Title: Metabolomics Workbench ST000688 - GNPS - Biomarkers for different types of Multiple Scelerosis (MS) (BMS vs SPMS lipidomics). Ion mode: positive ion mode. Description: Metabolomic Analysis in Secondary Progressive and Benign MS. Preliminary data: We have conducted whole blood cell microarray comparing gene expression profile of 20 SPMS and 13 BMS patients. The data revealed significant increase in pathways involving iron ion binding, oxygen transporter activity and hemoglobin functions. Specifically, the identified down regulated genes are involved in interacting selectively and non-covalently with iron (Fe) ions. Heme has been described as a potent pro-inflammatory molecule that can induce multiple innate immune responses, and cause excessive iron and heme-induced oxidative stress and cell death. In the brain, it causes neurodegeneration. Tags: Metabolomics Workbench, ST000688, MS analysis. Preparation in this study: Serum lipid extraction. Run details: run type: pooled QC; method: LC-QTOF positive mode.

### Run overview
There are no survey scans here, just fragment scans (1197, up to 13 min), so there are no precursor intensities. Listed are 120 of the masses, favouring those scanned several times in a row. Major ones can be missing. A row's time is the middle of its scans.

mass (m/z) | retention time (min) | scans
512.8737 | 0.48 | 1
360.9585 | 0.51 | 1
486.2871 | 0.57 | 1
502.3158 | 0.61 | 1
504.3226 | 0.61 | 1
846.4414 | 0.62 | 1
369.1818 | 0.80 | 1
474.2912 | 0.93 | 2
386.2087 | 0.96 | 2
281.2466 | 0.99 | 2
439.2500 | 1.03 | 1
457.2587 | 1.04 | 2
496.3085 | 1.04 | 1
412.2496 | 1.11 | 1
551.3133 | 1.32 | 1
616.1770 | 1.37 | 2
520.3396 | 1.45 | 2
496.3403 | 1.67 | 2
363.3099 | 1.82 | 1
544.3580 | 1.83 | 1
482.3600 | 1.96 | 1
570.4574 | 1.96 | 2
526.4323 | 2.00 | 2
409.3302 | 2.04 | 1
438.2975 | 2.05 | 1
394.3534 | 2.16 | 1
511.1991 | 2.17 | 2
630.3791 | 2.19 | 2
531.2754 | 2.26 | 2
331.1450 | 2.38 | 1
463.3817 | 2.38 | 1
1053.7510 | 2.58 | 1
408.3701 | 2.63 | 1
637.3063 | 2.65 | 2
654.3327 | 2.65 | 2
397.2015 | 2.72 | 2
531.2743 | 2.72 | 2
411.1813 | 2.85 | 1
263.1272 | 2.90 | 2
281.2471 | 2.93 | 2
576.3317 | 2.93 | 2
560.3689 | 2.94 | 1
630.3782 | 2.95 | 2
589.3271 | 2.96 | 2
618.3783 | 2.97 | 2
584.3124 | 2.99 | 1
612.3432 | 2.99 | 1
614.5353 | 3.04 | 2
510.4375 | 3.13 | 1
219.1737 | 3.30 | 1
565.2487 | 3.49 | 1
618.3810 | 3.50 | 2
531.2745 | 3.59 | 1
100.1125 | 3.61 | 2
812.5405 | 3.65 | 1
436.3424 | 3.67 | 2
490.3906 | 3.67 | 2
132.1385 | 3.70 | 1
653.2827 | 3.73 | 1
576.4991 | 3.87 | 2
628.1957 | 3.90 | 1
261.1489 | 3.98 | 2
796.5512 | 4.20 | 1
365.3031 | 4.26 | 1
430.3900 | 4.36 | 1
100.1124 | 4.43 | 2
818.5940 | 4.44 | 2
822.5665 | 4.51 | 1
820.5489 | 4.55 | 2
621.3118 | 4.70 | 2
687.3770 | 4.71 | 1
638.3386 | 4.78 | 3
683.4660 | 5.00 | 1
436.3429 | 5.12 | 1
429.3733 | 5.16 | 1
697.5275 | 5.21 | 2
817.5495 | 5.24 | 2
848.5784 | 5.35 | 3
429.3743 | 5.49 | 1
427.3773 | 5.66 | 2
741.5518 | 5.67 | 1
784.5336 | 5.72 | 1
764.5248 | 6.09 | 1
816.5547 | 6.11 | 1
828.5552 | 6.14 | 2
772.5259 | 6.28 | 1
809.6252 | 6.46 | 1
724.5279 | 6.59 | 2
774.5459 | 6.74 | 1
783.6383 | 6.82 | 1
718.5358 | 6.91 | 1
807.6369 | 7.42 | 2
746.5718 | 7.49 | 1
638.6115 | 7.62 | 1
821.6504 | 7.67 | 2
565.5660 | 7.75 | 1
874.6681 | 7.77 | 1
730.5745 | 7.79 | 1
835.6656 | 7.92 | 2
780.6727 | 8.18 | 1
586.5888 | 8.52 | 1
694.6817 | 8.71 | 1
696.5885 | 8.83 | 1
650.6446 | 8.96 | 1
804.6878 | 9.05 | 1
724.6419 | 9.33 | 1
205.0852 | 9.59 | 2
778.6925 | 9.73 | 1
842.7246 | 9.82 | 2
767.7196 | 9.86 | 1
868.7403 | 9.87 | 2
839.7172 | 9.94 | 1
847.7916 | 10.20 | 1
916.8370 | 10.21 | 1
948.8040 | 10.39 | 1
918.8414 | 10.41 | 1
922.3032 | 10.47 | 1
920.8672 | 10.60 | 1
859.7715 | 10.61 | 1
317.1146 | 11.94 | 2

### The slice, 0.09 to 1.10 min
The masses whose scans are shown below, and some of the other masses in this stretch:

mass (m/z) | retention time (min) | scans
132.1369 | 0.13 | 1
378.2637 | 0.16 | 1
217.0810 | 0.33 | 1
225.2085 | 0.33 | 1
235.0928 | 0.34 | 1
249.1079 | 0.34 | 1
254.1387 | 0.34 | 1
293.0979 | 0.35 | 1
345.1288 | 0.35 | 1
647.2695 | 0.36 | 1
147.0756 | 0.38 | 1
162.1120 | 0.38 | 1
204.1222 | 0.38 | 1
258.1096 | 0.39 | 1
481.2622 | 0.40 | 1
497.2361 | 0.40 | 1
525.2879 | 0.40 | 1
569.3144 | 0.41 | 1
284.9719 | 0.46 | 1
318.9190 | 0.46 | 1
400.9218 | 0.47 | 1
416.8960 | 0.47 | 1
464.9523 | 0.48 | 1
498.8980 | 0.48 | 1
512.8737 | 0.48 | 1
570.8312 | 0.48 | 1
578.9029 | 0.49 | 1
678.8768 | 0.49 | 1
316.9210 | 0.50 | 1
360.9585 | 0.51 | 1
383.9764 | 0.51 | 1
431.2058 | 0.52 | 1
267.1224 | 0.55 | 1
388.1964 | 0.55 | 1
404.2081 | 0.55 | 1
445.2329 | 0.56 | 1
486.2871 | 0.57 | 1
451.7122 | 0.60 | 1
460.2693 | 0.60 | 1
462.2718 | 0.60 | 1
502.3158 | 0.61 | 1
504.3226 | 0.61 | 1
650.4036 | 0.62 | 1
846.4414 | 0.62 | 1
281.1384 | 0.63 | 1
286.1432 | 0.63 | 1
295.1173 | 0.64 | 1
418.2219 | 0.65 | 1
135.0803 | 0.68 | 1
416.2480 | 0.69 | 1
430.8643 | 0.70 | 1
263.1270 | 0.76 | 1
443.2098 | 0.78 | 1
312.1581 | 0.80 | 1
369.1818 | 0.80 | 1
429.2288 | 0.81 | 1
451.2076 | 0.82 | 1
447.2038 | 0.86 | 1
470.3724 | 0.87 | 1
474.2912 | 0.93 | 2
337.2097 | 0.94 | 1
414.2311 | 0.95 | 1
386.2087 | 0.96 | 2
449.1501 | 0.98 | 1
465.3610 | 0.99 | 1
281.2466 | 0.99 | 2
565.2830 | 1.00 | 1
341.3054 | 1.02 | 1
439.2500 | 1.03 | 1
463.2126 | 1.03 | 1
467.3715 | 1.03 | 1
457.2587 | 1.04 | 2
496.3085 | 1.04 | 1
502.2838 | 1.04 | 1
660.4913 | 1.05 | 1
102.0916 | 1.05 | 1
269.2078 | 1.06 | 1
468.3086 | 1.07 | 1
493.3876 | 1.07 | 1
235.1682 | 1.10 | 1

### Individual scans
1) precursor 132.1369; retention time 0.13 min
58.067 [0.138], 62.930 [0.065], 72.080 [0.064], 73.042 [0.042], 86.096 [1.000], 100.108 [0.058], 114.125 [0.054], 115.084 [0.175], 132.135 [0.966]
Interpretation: Losses from the precursor: C2H6O to 86.096. By mass alone: 86.096 C5H12N+, 72.080 C4H10N+. Formula: undetermined. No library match.

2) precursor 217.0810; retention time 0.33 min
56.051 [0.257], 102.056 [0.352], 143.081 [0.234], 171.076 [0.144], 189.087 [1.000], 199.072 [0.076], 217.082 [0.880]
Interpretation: Likely formula C8H12N2O5 ([M+H]+, ion C8H13N2O5+). Estimated probability 0.87. Likely class: Carboxylic acids and derivatives.
Assigned peaks:
- m/z 102.056 C4H8NO2+
- m/z 143.081 C6H11N2O2+
- m/z 171.076 C7H11N2O3+
- m/z 189.087 C7H13N2O4+
- m/z 199.072 C8H11N2O4+
- m/z 217.082 precursor
Candidates, with the chance of each:
- 2-[4-(carboxymethyl)-3-oxopiperazin-1-yl]acetic acid, O=C(O)CN1CCN(CC(=O)O)C(=O)C1 as [M+H]+ (0.19)
- Ethylenediaminetriacetic acid, O=C(O)CNCCN(CC(=O)O)CC(=O)O as [M+H-H2O]+ (0.13)
- CC(C(=O)O)N1CC(C(=O)O)NCC1=O as [M+H]+ (in silico) (0.03)
- none of these (0.65)

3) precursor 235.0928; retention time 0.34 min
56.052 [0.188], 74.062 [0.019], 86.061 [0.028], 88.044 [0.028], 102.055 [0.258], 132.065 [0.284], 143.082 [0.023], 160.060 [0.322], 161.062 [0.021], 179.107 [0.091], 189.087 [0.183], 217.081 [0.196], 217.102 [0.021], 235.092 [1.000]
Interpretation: Tentatively Ethylenediaminetriacetic acid, O=C(O)CNCCN(CC(=O)O)CC(=O)O (C8H14N2O6, [M+H]+). Estimated probability 0.70. Likely class: Carboxylic acids and derivatives.
Assigned peaks:
- m/z 86.061 C4H8NO+
- m/z 102.055 C4H8NO2+
- m/z 132.065 C5H10NO3+
- m/z 143.082 C6H11N2O2+
- m/z 160.060 C6H10NO4+
- m/z 189.087 C7H13N2O4+
- m/z 217.081 C8H13N2O5+
- m/z 235.092 precursor
Candidates for C8H14N2O6 [M+H]+, with the chance of each:
- Ethylenediaminetriacetic acid, O=C(O)CNCCN(CC(=O)O)CC(=O)O (0.70)
- none of these (0.30)

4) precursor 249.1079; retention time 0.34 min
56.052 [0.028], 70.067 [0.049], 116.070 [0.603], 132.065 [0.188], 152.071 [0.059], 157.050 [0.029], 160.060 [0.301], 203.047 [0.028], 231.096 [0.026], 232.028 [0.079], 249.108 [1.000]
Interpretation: Likely formula C9H16N2O6 ([M+H]+, ion C9H17N2O6+). Estimated probability 0.97. Likely class: Carboxylic acids and derivatives.
Assigned peaks:
- m/z 116.070 C5H10NO2+
- m/z 132.065 C5H10NO3+
- m/z 152.071 C8H10NO2+
- m/z 157.050 C7H9O4+
- m/z 160.060 C6H10NO4+
- m/z 231.096 C9H15N2O5+
- m/z 249.108 precursor
Candidates for C9H16N2O6 [M+H]+, with the chance of each:
- 2-[2-[bis(carboxymethyl)amino]ethyl-methylamino]acetic acid, CN(CCN(CC(=O)O)CC(=O)O)CC(=O)O (0.49)
- CC(NCCN(CC(=O)O)CC(=O)O)C(=O)O (in silico) (0.06)
- none of these (0.45)

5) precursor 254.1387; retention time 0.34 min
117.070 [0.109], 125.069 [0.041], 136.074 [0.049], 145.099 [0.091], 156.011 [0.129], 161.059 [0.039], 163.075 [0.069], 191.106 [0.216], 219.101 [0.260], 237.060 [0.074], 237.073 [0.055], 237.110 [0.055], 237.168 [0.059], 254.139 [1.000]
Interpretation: Ion formula probably C13H20NO4+. Estimated probability 0.80.
Assigned peaks:
- m/z 117.070 C9H9+
- m/z 161.059 C10H9O2+
- m/z 163.075 C10H11O2+
- m/z 191.106 C12H15O2+
- m/z 219.101 C13H15O3+
- m/z 254.139 precursor

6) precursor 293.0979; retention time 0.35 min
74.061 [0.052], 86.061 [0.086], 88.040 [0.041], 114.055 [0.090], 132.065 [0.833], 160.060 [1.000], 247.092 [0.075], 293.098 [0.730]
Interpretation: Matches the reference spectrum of EDTA. Formula C10H16N2O8, ion [M+H]+, structure O=C(O)CN(CCN(CC(=O)O)CC(=O)O)CC(=O)O.
Assigned peaks:
- m/z 86.061 C4H8NO+
- m/z 88.040 C3H6NO2+
- m/z 114.055 C5H8NO2+
- m/z 132.065 C5H10NO3+
- m/z 160.060 C6H10NO4+ (*CCN(CC(=O)O)CC(=O)O)
- m/z 247.092 C9H15N2O6+
- m/z 293.098 precursor

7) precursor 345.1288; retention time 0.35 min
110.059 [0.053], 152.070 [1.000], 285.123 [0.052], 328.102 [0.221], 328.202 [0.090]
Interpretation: Acetaminophen glucuronide, CC(=O)Nc1ccc(OC2OC(C(=O)O)C(O)C(O)C2O)cc1 or a close isomer (C14H17NO8, [M+NH4]+). Estimated probability 0.95. Likely class: Organooxygen compounds.
Assigned peaks:
- m/z 110.059 C6H8NO+
- m/z 152.070 C8H10NO2+
- m/z 328.102 C14H18NO8+

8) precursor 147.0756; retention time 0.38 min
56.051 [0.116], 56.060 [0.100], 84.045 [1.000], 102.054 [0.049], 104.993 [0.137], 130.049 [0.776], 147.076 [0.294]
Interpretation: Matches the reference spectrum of Glutamine. Formula C5H10N2O3, ion [M+H]+, structure N=C(O)CCC(N)C(=O)O. Belongs to Organic acids and derivatives > Carboxylic acids and derivatives.
Assigned peaks:
- m/z 84.045 C4H6NO+
- m/z 102.054 C4H8NO2+
- m/z 130.049 C5H8NO3+
- m/z 147.076 precursor

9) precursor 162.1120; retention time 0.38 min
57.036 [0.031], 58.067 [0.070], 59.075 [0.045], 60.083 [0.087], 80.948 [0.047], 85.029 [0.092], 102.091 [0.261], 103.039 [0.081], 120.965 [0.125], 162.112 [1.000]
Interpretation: Ion formula C7H16NO3+; adduct and structure open. Estimated probability 1.00.
Assigned peaks:
- m/z 85.029 C4H5O2+
- m/z 102.091 C5H12NO+
- m/z 103.039 C4H7O3+
- m/z 162.112 precursor

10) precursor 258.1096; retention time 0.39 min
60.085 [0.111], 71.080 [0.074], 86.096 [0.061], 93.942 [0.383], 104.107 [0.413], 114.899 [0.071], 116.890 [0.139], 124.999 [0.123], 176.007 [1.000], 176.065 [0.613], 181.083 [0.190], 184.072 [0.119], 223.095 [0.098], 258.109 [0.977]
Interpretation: Ion formula C8H21NO6P+; adduct and structure open.

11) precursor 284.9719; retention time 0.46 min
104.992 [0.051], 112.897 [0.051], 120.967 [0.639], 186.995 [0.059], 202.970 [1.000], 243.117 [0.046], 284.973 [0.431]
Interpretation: Likely inorganic or metal-containing ion. Estimated probability 0.80.

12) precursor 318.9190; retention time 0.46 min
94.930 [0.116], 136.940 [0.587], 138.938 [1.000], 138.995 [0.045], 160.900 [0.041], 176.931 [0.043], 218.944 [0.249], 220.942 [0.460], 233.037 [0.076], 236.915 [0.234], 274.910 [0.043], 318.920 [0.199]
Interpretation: Likely inorganic or metal-containing ion. Estimated probability 0.80.

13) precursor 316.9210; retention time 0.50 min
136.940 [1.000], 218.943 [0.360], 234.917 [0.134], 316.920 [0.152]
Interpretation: Likely salt cluster ion: C4H9O8PNaK2+. Estimated probability 0.97.

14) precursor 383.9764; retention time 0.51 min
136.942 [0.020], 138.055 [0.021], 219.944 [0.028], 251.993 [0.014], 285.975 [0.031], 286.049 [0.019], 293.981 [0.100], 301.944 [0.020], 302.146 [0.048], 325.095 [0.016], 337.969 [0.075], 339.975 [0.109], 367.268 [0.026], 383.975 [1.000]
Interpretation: Losses from the precursor: CH2O2 to 337.969. By mass alone: 138.055 C7H8NO2+. Formula: undetermined. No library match.

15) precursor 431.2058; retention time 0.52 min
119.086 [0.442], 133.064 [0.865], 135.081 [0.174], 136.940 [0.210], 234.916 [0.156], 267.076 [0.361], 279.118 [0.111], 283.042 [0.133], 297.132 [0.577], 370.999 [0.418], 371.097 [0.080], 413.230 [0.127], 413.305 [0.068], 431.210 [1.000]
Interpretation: By mass alone: 135.081 C9H11O+, 119.086 C9H11+. Formula: undetermined. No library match.

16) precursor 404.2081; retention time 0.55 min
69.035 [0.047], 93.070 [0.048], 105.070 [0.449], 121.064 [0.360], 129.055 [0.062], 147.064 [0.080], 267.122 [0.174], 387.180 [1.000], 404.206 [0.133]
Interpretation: Likely formula C22H26O6 ([M+NH4]+, ion C22H30NO6+). Estimated probability 0.99.
Assigned peaks:
- m/z 93.070 C7H9+
- m/z 105.070 C8H9+
- m/z 121.064 C8H9O+
- m/z 129.055 C6H9O3+
- m/z 147.064 C6H11O4+
- m/z 267.122 C14H19O5+
- m/z 387.180 C22H27O6+
- m/z 404.206 precursor
Candidates for C22H26O6 [M+NH4]+, with the chance of each:
- Cc1ccc(C2OC3COC(c4ccc(C)cc4)OC3C(C(O)CO)O2)cc1 (0.47)
- Cc1cccc(C2OC3COC(c4cccc(C)c4)OC3C(C(O)CO)O2)c1 (0.06)
- Cc1ccccc1C1OC2COC(c3ccccc3C)OC2C(C(O)CO)O1 (0.05)
- Cc1ccc(C2OCC(C3OC(c4ccc(C)cc4)OC3C(O)CO)O2)cc1 (0.04)
- none of these (0.38)

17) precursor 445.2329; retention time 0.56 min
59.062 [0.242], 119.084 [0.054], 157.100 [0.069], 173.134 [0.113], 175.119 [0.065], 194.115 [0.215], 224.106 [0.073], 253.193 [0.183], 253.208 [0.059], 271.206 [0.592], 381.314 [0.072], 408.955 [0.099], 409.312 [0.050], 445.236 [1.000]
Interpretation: Ion formula C24H33N2O6+; adduct and structure open. This ion alone may not settle the call. Estimated probability 0.95.
Assigned peaks:
- m/z 157.100 C12H13+
- m/z 224.106 C15H14NO+
- m/z 271.206 C19H27O+
- m/z 445.236 precursor

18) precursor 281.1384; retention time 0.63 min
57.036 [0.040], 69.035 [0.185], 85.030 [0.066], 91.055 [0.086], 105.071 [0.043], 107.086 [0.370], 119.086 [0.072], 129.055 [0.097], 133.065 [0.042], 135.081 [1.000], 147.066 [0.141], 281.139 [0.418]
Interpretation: Ion formula C15H21O5+; adduct and structure open. Estimated probability 0.99.
Assigned peaks:
- m/z 91.055 C7H7+
- m/z 105.071 C8H9+
- m/z 107.086 C8H11+
- m/z 119.086 C9H11+
- m/z 129.055 C6H9O3+
- m/z 133.065 C9H9O+
- m/z 135.081 C9H11O+
- m/z 147.066 C6H11O4+
- m/z 281.139 precursor

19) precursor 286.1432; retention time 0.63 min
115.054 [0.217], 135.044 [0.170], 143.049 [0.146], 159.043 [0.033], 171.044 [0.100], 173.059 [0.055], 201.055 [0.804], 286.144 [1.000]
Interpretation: [M+H]+, C17H19NO3, C1CCCN(C(=O)C=CC=Cc2ccc3c(c2)OCO3)C1, Piperine [level 2].
Assigned peaks:
- m/z 115.054 C9H7+
- m/z 135.044 C8H7O2+
- m/z 143.049 C10H7O+
- m/z 159.043 C10H7O2+
- m/z 171.044 C11H7O2+
- m/z 173.059 C11H9O2+ (*C=CC=Cc1ccc2c(c1)OCO2)
- m/z 201.055 C12H9O3+ (*C(=O)C=CC=Cc1ccc2c(c1)OCO2)
- m/z 286.144 precursor

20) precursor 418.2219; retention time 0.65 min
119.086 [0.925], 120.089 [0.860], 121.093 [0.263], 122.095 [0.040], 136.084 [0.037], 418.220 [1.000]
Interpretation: Ion formula probably C23H32NO6+. The call may need more than this one scan.

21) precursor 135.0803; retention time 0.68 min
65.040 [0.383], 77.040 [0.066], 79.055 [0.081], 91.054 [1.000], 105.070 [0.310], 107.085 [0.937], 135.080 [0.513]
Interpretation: Likely formula C9H10O ([M+H]+, ion C9H11O+). Estimated probability 0.97. Likely class: Benzene and substituted derivatives.
Assigned peaks:
- m/z 79.055 C6H7+
- m/z 91.054 C7H7+
- m/z 105.070 C8H9+
- m/z 107.085 C8H11+
- m/z 135.080 precursor
Candidates for C9H10O [M+H]+, with the chance of each:
- 3,4-Dimethylbenzaldehyde, Cc1ccc(C=O)cc1C (0.10)
- 2,4-Dimethylbenzaldehyde, Cc1ccc(C=O)c(C)c1 (0.10)
- none of these (0.80)

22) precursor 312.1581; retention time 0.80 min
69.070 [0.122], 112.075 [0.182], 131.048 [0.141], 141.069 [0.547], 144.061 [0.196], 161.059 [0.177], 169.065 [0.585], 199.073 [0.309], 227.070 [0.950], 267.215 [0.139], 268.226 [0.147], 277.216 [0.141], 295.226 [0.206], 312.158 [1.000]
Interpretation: Tentatively Piperettine, O=C(C=CC=CC=Cc1ccc2c(c1)OCO2)N1CCCCC1 (C19H21NO3, [M+H]+). Estimated probability 0.69. Likely class: Benzodioxoles.
Assigned peaks:
- m/z 69.070 C5H9+
- m/z 112.075 C6H10NO+
- m/z 131.048 C9H7O+
- m/z 141.069 C11H9+
- m/z 161.059 C10H9O2+
- m/z 169.065 C12H9O+
- m/z 227.070 C14H11O3+
- m/z 312.158 precursor
Candidates for C19H21NO3 [M+H]+, with the chance of each:
- Piperettine, O=C(C=CC=CC=Cc1ccc2c(c1)OCO2)N1CCCCC1 (0.69)
- none of these (0.31)

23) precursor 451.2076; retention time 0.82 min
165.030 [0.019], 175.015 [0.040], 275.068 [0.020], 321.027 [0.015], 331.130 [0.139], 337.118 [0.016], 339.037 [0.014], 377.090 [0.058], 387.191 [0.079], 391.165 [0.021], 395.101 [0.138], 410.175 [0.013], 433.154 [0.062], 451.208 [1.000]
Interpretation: Ion formula probably C25H32NaO6+. This ion alone may not settle the call. Estimated probability 0.66.
Assigned peaks:
- m/z 165.030 C10H6NaO+
- m/z 275.068 C16H12NaO3+
- m/z 331.130 C20H20NaO3+
- m/z 387.191 C24H28NaO3+
- m/z 451.208 precursor

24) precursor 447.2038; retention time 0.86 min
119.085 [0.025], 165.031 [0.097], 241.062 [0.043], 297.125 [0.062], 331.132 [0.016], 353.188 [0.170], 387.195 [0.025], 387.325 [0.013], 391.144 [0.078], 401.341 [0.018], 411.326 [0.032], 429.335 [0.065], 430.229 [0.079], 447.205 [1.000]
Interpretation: By mass alone: 119.085 C9H11+. Formula: undetermined. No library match.

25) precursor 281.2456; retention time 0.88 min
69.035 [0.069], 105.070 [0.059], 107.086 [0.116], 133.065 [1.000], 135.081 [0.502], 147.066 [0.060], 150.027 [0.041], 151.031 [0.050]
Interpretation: Formula: undetermined. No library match.

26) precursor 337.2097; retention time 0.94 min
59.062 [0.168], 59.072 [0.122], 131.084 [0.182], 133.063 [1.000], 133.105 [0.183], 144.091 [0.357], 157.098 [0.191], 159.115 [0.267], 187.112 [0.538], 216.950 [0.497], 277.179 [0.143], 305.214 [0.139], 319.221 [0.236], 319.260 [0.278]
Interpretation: Formula: undetermined. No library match.

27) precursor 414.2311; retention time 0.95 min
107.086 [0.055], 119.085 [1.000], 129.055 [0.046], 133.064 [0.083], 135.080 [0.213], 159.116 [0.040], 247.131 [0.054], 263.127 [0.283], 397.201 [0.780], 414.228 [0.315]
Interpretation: Likely formula C24H28O5 ([M+NH4]+, ion C24H32NO5+). Estimated probability 0.88.
Assigned peaks:
- m/z 107.086 C8H11+
- m/z 119.085 C9H11+
- m/z 129.055 C6H9O3+
- m/z 133.064 C9H9O+
- m/z 135.080 C9H11O+
- m/z 159.116 C12H15+
- m/z 247.131 C15H19O3+
- m/z 263.127 C15H19O4+
- m/z 397.201 C24H29O5+
- m/z 414.228 precursor

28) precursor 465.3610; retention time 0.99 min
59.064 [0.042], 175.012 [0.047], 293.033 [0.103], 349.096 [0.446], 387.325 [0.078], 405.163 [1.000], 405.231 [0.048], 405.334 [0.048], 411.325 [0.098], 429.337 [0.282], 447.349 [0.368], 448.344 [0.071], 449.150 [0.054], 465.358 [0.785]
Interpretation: Ion formula probably C28H49O5+. This scan alone may not settle the call.

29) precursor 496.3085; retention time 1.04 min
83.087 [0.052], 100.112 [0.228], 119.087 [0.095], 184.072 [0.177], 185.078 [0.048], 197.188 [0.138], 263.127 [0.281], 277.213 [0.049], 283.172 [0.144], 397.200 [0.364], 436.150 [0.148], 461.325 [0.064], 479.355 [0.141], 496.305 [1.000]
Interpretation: By mass alone: 100.112 C6H14N+. Formula: undetermined. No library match.

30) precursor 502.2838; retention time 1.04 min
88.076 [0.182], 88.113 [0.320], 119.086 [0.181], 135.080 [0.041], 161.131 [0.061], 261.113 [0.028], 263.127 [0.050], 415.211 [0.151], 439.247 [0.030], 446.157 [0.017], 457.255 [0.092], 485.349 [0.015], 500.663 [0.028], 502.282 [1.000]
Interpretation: By mass alone: 119.086 C9H11+, 88.113 C5H14N+, 88.076 C4H10NO+. Ranked ion formulas (unconfirmed): C28H40NO7+ 0.13. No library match.

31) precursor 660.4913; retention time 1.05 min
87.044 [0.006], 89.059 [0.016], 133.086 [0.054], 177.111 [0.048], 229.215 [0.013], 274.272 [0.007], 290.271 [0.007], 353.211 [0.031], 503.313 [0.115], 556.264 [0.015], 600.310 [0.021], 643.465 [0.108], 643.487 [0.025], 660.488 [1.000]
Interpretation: Ion formula probably C32H70NO12+. The call may need more than this one scan.

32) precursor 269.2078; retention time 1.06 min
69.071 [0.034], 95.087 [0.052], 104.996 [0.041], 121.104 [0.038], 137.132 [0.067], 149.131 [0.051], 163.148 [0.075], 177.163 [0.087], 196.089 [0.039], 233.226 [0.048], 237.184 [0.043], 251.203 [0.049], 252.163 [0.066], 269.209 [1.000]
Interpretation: By mass alone: 69.071 C5H9+. Formula: undetermined. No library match.

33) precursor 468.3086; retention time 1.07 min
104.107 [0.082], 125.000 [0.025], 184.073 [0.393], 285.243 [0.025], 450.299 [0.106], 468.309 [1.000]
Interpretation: [M+H]+ of LPC 14:0, C22H46NO7P (rule-based lipid annotation).
Assigned peaks:
- m/z 104.107 C5H14NO+
- m/z 125.000 C2H6O4P+
- m/z 184.073 C5H15NO4P+
- m/z 285.243 C17H33O3+
- m/z 450.299 C22H45NO6P+
- m/z 468.309 precursor

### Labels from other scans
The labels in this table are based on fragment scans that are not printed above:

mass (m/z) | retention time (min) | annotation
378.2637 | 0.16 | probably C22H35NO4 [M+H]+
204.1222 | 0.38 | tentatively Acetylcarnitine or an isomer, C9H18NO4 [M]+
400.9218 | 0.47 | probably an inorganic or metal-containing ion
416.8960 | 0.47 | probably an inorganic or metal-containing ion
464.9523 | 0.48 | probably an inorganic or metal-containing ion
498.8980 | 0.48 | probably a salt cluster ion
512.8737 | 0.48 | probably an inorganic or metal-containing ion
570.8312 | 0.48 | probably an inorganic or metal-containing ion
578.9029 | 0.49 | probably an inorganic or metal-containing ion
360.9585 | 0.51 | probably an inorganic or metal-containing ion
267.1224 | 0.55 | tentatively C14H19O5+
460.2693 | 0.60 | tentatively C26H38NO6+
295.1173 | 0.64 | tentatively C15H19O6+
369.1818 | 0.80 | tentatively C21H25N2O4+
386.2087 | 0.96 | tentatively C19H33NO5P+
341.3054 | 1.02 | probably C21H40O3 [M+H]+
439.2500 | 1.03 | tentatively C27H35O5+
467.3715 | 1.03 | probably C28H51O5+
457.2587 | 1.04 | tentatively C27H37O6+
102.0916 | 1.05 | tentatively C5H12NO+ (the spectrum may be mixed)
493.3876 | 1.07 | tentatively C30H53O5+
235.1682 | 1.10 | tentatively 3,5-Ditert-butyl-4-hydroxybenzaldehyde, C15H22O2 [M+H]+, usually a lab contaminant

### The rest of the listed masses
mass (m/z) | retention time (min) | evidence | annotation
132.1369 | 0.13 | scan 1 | unknown
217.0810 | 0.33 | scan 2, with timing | probably [M+H-H2O]+ of the molecule that gives 235.0928 (tentatively Ethylenediaminetriacetic acid)
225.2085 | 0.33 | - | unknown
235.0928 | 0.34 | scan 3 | tentatively Ethylenediaminetriacetic acid, C8H14N2O6 [M+H]+
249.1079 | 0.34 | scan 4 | probably C9H16N2O6 [M+H]+
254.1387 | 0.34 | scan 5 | tentatively C13H20NO4+
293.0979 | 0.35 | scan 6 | putatively EDTA, C10H16N2O8 [M+H]+, usually a lab contaminant
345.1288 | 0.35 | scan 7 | Acetaminophen glucuronide or an isomer, C14H17NO8 [M+NH4]+
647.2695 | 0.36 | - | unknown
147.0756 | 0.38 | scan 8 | putatively Glutamine, C5H10N2O3 [M+H]+
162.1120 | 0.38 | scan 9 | C7H16NO3+
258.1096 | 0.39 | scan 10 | probably C8H21NO6P+
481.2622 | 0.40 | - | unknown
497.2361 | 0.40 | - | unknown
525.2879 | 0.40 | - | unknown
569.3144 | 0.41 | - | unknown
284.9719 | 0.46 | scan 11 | probably an inorganic or metal-containing ion
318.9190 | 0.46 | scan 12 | probably an inorganic or metal-containing ion
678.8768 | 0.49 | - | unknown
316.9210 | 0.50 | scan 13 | probably a salt cluster ion
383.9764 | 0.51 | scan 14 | unknown
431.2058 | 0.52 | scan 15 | unknown
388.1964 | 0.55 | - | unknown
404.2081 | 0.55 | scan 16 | probably C22H26O6 [M+NH4]+
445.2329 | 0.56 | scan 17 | probably C24H33N2O6+
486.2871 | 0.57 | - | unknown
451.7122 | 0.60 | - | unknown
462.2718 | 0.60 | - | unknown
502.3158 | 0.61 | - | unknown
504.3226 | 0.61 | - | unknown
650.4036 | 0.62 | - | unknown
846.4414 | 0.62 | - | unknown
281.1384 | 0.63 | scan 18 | C15H21O5+
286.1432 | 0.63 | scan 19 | putatively Piperine, C17H19NO3 [M+H]+
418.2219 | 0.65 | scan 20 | tentatively C23H32NO6+
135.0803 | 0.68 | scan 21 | probably C9H10O [M+H]+
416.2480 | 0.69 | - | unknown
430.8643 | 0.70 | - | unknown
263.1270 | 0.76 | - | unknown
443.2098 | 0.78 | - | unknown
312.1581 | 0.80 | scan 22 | tentatively Piperettine, C19H21NO3 [M+H]+
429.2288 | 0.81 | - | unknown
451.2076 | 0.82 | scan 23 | tentatively C25H32NaO6+
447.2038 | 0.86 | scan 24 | unknown
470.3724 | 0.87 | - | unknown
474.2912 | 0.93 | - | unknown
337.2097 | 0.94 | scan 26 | unknown
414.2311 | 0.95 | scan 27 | probably C24H28O5 [M+NH4]+
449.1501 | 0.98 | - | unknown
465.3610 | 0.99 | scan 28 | tentatively C28H49O5+
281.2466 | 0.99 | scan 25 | unknown
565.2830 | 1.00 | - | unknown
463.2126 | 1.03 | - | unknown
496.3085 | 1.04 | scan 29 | unknown
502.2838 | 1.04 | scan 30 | unknown
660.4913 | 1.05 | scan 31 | tentatively C32H70NO12+
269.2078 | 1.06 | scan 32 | unknown
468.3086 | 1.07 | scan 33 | LPC 14:0, C22H46NO7P [M+H]+

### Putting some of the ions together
- At 0.34 min, 2 masses probably come from one molecule, tentatively Ethylenediaminetriacetic acid (C8H14N2O6): 235.0928 [M+H]+ and 217.0810 [M+H-H2O]+.